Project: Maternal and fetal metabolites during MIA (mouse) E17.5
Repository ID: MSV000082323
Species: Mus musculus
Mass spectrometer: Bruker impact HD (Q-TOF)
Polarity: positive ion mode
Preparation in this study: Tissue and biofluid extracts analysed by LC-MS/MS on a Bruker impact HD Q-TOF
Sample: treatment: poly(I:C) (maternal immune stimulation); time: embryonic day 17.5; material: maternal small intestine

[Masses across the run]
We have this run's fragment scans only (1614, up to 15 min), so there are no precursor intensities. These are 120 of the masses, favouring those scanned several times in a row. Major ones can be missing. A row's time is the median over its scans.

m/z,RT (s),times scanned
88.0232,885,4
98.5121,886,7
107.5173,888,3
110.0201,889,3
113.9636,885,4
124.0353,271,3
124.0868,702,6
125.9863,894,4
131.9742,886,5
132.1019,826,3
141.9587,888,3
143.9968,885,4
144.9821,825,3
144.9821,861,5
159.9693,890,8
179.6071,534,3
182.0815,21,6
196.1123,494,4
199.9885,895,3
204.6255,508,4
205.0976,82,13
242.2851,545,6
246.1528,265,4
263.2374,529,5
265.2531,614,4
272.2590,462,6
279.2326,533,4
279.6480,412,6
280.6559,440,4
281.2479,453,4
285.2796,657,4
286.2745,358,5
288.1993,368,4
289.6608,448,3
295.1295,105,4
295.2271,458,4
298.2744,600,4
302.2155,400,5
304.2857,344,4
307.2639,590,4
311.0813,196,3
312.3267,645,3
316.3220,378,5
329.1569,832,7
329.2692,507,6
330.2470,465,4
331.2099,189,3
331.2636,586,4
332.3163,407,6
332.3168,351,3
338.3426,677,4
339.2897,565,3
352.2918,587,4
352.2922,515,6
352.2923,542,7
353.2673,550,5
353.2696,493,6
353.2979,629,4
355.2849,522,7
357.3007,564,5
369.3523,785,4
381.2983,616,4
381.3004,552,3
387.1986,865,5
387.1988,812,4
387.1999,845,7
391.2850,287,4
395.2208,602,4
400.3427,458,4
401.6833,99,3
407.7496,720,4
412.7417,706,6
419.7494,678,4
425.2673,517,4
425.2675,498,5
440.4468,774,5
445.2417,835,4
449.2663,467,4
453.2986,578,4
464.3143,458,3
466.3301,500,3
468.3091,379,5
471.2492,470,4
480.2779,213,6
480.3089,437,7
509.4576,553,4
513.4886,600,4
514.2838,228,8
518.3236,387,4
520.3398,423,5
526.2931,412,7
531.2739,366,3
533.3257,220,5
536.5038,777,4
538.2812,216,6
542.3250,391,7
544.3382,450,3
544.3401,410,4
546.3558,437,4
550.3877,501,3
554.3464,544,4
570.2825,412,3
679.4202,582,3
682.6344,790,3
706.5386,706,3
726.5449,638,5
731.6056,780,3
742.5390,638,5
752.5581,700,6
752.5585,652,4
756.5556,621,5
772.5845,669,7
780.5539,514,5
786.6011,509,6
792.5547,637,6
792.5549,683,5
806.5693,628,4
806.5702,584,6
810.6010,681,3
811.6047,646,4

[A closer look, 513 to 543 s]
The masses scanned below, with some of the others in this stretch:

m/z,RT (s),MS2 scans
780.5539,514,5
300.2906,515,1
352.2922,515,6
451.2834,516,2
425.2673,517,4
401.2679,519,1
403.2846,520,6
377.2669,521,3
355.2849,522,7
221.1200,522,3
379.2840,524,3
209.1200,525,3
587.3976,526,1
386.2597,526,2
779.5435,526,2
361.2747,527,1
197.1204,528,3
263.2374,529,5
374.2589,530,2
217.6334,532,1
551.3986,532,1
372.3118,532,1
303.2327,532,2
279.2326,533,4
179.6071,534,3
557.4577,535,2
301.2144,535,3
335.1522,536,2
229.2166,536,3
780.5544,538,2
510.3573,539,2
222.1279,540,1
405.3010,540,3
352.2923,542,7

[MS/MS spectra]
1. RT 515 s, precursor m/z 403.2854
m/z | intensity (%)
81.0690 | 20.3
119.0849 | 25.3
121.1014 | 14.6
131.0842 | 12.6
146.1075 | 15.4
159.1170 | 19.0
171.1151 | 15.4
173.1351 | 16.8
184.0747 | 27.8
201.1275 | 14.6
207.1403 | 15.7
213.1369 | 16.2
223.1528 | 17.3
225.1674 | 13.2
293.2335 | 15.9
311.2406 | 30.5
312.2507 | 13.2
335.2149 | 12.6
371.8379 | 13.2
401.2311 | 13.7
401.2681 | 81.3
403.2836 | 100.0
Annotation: Low-mass fragments fit 159.1170 C12H15+, 121.1014 C9H13+, 119.0849 C9H11+.

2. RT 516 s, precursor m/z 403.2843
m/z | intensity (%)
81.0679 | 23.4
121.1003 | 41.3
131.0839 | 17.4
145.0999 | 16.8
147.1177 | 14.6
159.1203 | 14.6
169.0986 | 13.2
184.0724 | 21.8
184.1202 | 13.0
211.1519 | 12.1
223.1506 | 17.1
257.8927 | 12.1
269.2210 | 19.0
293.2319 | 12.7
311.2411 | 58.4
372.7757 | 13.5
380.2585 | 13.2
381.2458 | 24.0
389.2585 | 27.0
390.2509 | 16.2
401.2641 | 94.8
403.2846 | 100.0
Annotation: Ion formula probably C25H39O4+. Some main peaks are unassigned, so the spectrum may be mixed.

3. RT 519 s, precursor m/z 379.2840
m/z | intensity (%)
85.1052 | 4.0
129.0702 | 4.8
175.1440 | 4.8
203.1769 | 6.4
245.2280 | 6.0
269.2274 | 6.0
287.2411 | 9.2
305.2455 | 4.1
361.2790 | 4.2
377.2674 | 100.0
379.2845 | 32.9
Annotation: Ion formula probably C23H39O4+.

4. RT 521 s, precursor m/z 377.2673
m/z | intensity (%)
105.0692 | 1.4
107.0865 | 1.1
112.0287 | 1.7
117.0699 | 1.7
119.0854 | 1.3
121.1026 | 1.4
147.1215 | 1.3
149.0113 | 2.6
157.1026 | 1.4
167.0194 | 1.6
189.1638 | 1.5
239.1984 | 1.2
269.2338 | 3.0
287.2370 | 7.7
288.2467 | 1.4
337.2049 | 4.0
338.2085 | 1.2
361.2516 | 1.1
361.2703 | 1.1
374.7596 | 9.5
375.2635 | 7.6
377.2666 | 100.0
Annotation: The ion is C21H38NaO4+. Another ion of the same compound would help confirm this.

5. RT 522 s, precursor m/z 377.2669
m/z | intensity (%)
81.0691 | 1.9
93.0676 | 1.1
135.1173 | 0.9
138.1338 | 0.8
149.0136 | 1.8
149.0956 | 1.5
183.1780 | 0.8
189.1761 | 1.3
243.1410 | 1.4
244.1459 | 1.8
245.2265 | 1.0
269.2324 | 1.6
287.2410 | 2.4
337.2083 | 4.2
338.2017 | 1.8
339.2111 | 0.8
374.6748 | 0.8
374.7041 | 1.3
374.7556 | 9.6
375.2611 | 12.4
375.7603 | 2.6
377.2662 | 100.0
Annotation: The ion is C21H38NaO4+. Another ion of the same compound would help confirm this.

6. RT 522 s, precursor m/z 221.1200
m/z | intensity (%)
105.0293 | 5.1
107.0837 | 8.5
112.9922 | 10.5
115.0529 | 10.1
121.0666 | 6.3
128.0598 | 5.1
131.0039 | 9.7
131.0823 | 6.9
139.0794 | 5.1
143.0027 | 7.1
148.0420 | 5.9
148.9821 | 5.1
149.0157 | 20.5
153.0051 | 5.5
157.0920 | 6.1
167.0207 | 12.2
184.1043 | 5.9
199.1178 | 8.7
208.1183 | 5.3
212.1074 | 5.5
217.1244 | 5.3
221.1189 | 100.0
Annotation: No annotation.

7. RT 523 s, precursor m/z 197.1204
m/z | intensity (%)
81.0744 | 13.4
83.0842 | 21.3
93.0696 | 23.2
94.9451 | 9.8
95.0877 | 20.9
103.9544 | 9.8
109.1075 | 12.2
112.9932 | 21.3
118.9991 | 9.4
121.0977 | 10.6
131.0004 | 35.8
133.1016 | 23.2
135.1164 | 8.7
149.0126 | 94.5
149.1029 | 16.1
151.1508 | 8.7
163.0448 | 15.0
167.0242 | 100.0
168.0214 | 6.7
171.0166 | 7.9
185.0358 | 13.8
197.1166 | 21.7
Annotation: Low-mass fragments fit 121.0977 C4H13N2O2+.

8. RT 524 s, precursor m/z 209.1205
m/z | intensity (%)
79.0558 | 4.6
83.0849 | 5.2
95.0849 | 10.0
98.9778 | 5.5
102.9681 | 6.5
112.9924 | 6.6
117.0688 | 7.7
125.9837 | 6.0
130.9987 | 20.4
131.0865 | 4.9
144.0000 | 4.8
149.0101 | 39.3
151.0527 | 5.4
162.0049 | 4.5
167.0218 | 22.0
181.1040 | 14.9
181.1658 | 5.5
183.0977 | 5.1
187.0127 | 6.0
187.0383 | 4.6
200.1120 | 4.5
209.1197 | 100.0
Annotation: No annotation.

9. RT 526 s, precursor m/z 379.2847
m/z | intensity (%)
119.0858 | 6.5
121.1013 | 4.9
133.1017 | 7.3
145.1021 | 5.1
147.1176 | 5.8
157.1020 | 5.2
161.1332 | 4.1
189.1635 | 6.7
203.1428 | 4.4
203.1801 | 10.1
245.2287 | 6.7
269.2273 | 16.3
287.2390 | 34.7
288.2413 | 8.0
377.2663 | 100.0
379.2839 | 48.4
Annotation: Ion formula probably C23H39O4+. This scan alone may not settle the call.

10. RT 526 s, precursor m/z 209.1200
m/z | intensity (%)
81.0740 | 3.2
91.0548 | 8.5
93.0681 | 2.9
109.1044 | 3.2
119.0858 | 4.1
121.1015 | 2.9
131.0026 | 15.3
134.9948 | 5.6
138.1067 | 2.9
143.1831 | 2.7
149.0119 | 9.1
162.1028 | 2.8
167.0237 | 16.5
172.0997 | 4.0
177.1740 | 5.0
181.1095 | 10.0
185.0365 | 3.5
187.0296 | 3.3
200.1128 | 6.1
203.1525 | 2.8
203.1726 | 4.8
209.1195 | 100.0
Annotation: No confident match or formula.

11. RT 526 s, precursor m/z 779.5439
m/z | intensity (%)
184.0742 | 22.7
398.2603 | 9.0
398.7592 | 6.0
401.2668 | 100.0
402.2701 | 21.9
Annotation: A weak lead: MG 20:4, C23H38O4, [2M+Na]+. Another ion of the same compound would help confirm this.
Annotated peaks:
401.2668: C23H38NaO4+

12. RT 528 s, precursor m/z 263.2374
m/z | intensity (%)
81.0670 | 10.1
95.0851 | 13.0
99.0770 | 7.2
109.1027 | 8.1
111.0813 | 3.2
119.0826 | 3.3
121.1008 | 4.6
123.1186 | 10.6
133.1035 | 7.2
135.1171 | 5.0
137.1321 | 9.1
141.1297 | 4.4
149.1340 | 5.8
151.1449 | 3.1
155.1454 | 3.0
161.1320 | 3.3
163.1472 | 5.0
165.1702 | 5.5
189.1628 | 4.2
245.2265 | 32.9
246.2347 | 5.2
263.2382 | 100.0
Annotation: The ion is C18H31O+. This scan alone may not settle the call.
Annotated peaks:
95.0851: C7H11+
111.0813: C7H11O+
121.1008: C9H13+
135.1171: C10H15+
137.1321: C10H17+
161.1320: C12H17+
245.2265: C18H29+ (loss of H2O)
246.2347: C18H30+•
263.2382: C18H31O+ (precursor)

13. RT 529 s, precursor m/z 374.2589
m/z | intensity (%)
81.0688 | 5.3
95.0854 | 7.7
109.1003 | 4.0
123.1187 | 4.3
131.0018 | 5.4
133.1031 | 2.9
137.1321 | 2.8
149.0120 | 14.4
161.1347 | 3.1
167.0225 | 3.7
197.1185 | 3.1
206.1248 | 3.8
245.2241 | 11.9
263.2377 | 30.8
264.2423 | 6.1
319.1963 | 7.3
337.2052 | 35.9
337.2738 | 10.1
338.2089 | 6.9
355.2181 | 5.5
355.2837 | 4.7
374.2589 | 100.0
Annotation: Low-mass fragments fit 137.1321 C10H17+, 95.0854 C7H11+.

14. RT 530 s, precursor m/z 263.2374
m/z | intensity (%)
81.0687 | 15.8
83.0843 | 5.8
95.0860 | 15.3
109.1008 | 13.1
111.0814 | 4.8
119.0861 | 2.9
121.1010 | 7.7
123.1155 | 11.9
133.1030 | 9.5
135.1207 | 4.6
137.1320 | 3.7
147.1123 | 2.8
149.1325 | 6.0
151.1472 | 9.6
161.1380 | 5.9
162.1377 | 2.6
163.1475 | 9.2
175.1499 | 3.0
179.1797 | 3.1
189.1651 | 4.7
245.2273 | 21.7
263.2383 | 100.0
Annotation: The ion is C18H31O+. This scan alone may not settle the call.
Annotated peaks:
95.0860: C7H11+
109.1008: C8H13+
111.0814: C7H11O+
119.0861: C9H11+
121.1010: C9H13+
137.1320: C10H17+
149.1325: C11H17+
163.1475: C12H19+
179.1797: C13H23+ (loss of C5H8O)
245.2273: C18H29+ (loss of H2O)
263.2383: C18H31O+ (precursor)

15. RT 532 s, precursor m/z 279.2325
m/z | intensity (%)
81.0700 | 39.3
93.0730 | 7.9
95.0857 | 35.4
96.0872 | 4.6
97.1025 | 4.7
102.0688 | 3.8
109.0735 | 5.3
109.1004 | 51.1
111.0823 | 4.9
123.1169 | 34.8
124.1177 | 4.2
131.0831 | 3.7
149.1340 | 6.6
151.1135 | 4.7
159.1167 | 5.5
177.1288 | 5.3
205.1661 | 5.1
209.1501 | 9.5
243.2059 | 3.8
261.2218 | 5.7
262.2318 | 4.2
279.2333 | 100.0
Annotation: The ion is C18H31O2+. This scan alone may not settle the call.
Annotated peaks:
81.0700: C6H9+
95.0857: C7H11+
109.1004: C8H13+
123.1169: C9H15+
261.2218: C18H29O+ (loss of H2O)
279.2333: C18H31O2+ (precursor)

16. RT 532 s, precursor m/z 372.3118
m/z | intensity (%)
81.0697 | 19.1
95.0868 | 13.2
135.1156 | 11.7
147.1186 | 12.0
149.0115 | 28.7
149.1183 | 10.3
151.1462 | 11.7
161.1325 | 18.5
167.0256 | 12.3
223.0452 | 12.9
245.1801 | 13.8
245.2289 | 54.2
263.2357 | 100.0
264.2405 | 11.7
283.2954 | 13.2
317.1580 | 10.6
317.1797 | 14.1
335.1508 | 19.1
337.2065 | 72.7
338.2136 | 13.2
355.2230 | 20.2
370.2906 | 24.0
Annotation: Ion formula probably C21H42NO4+. Some main peaks are unassigned, so the spectrum may be mixed.

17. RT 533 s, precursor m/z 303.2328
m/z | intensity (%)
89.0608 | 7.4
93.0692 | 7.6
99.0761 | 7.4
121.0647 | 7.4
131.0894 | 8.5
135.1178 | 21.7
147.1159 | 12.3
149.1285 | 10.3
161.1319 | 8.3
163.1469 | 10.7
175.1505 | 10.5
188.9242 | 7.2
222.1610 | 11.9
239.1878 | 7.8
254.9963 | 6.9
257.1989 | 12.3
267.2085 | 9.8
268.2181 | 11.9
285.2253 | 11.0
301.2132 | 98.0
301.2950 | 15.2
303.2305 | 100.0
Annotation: Ion formula probably C20H31O2+.

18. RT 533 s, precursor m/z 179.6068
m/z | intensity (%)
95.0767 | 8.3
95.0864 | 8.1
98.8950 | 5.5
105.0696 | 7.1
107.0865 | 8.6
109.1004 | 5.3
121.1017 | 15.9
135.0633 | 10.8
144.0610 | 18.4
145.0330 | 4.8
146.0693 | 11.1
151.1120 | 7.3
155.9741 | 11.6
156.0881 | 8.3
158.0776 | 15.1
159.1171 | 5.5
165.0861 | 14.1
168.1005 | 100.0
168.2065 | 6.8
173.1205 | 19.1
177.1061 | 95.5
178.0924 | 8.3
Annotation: No confident match or formula.

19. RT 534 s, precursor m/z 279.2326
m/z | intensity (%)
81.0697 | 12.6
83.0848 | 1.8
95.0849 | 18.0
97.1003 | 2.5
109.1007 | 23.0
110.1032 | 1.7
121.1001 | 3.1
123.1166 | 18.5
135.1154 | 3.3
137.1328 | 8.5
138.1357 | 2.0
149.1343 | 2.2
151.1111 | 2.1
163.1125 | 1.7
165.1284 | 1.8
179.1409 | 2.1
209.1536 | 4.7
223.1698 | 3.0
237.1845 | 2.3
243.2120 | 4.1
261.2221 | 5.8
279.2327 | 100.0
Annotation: Probably FA 18:3, C18H30O2, as [M+H]+.
Annotated peaks:
81.0697: C6H9+
83.0848: C6H11+
95.0849: C7H11+
97.1003: C7H13+
109.1007: C8H13+
123.1166: C9H15+
137.1328: C10H17+
151.1111: C10H15O+
163.1125: C11H15O+
165.1284: C11H17O+
209.1536: C13H21O2+ (loss of C5H10)
223.1698: C14H23O2+ (loss of C4H8)
237.1845: C15H25O2+ (loss of C3H6)
261.2221: C18H29O+ (loss of H2O)
279.2327: C18H31O2+ (precursor)

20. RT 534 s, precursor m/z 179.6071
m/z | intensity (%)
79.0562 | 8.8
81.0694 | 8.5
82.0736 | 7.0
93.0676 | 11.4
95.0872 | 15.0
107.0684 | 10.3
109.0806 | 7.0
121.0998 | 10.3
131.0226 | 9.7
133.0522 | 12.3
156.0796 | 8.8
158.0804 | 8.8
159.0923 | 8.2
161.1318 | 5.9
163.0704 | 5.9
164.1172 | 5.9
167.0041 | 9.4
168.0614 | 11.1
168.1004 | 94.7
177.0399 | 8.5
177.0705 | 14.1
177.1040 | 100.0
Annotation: Unassigned.

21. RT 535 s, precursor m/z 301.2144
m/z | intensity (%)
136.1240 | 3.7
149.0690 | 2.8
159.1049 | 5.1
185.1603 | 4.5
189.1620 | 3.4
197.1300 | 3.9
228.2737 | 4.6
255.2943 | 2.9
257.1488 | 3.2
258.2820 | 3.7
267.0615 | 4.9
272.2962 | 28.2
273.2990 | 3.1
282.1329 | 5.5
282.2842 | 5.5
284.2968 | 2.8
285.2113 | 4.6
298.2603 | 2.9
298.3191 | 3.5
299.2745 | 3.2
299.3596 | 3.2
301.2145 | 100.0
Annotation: Appears at about the same time as scan 19, and the two masses fit one molecule, C18H30O2, as [M+H]+ there and [M+Na]+ here. The ion is then C18H30NaO2+.

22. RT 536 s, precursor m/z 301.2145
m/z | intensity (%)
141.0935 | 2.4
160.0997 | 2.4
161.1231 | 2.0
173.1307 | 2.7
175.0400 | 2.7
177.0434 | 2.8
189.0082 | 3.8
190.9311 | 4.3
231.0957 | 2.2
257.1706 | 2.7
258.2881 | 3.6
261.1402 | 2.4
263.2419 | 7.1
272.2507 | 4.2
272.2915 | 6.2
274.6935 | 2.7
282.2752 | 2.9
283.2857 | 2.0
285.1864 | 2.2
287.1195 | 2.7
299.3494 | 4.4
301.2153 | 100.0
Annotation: Elutes with scan 19, and the two masses fit one molecule, C18H30O2, as [M+H]+ there and [M+Na]+ here. That would make the ion C18H30NaO2+.

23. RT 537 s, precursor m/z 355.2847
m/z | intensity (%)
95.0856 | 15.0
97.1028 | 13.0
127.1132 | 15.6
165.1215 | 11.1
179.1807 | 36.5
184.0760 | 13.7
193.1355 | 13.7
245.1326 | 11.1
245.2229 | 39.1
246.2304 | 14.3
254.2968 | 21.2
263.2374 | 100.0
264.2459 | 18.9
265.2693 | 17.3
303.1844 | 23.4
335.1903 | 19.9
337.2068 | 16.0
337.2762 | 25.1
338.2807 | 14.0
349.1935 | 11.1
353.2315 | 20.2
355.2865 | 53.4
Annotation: Probably MG 18:2, C21H38O4, as [M+H]+.

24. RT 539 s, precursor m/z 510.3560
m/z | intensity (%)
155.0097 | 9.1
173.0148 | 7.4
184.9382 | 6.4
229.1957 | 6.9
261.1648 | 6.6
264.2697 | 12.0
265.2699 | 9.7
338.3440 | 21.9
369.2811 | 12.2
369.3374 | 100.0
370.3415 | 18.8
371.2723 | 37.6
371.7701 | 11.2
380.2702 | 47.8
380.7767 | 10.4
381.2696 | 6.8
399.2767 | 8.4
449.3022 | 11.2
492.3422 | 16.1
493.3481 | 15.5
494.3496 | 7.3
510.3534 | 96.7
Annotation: The ion is C25H53NO7P+. Likely class: Glycerophospholipids.
Annotated peaks:
155.0097: C3H8O5P+
229.1957: C17H25+
261.1648: C20H21+
264.2697: C18H34N+
369.3374: C23H45O3+
449.3022: C23H46O6P+ (loss of C2H7NO)
510.3534: C25H53NO7P+ (precursor)

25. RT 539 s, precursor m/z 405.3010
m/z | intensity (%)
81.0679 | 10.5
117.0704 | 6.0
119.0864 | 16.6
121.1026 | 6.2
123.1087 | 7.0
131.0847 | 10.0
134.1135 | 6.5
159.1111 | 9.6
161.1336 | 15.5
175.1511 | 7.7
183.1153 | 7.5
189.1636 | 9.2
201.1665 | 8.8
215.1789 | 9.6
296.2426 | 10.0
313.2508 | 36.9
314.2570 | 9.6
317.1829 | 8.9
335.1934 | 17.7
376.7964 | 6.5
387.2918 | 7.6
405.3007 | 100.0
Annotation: Ion formula probably C25H41O4+.

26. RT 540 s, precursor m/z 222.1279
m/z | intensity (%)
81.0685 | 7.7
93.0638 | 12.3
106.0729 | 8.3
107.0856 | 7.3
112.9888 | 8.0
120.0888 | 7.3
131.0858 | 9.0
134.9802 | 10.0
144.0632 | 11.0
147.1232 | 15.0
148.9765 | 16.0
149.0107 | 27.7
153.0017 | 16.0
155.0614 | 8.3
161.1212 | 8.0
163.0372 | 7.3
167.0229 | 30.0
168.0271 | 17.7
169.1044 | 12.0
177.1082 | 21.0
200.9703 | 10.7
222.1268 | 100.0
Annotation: Unassigned.

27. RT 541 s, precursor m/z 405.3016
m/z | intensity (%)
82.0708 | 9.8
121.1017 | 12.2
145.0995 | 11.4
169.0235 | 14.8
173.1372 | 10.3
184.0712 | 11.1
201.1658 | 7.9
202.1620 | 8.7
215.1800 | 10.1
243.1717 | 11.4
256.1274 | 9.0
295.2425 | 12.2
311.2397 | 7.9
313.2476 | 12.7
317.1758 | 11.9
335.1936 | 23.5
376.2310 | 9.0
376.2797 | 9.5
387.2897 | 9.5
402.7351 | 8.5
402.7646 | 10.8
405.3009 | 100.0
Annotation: Losses from the precursor: H2O to 387.2897. Low-mass fragments fit 121.1017 C9H13+.

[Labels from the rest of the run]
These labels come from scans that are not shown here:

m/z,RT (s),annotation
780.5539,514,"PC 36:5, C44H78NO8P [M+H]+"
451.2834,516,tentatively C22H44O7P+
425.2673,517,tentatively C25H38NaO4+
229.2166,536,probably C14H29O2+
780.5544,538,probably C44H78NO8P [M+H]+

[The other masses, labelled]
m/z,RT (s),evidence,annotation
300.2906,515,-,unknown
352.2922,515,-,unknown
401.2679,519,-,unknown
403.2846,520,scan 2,tentatively C25H39O4+ (the spectrum may be mixed)
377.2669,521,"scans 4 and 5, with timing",probably [M+Na]+ of the molecule that gives 355.2849 (likely MG 18:2)
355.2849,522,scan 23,"likely MG 18:2, C21H38O4 [M+H]+"
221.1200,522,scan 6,unknown
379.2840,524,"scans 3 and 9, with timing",probably [M+H]+ of the molecule that gives 779.5435 (tentatively MG 20:4)
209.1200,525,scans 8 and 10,unknown
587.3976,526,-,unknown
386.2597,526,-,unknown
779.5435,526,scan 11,"tentatively MG 20:4, C23H38O4 [2M+Na]+"
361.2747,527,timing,probably [M+H-H2O]+ of the molecule that gives 779.5435 (tentatively MG 20:4)
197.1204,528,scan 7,unknown
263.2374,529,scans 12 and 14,probably C18H31O+
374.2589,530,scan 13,unknown
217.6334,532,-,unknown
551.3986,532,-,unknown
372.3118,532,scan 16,tentatively C21H42NO4+ (the spectrum may be mixed)
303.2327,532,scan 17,tentatively C20H31O2+
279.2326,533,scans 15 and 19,"likely FA 18:3, C18H30O2 [M+H]+"
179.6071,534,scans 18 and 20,unknown
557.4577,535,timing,probably [2M+H]+ of the molecule that gives 279.2326 (likely FA 18:3)
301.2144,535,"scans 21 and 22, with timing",probably [M+Na]+ of the molecule that gives 279.2326 (likely FA 18:3)
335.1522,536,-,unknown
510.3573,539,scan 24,C25H53NO7P+
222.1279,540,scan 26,unknown
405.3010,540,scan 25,tentatively C25H41O4+
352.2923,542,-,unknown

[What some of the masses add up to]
- At 522 s, 2 masses probably come from one molecule, likely MG 18:2 (C21H38O4): 355.2849 [M+H]+ and 377.2669 [M+Na]+.
- At 526 s, 3 masses probably come from one molecule, tentatively MG 20:4 (C23H38O4): 779.5435 [2M+Na]+, 379.2840 [M+H]+ and 361.2747 [M+H-H2O]+.
- At 533 s, 3 masses probably come from one molecule, likely FA 18:3 (C18H30O2): 279.2326 [M+H]+, 301.2144 [M+Na]+ and 557.4577 [2M+H]+.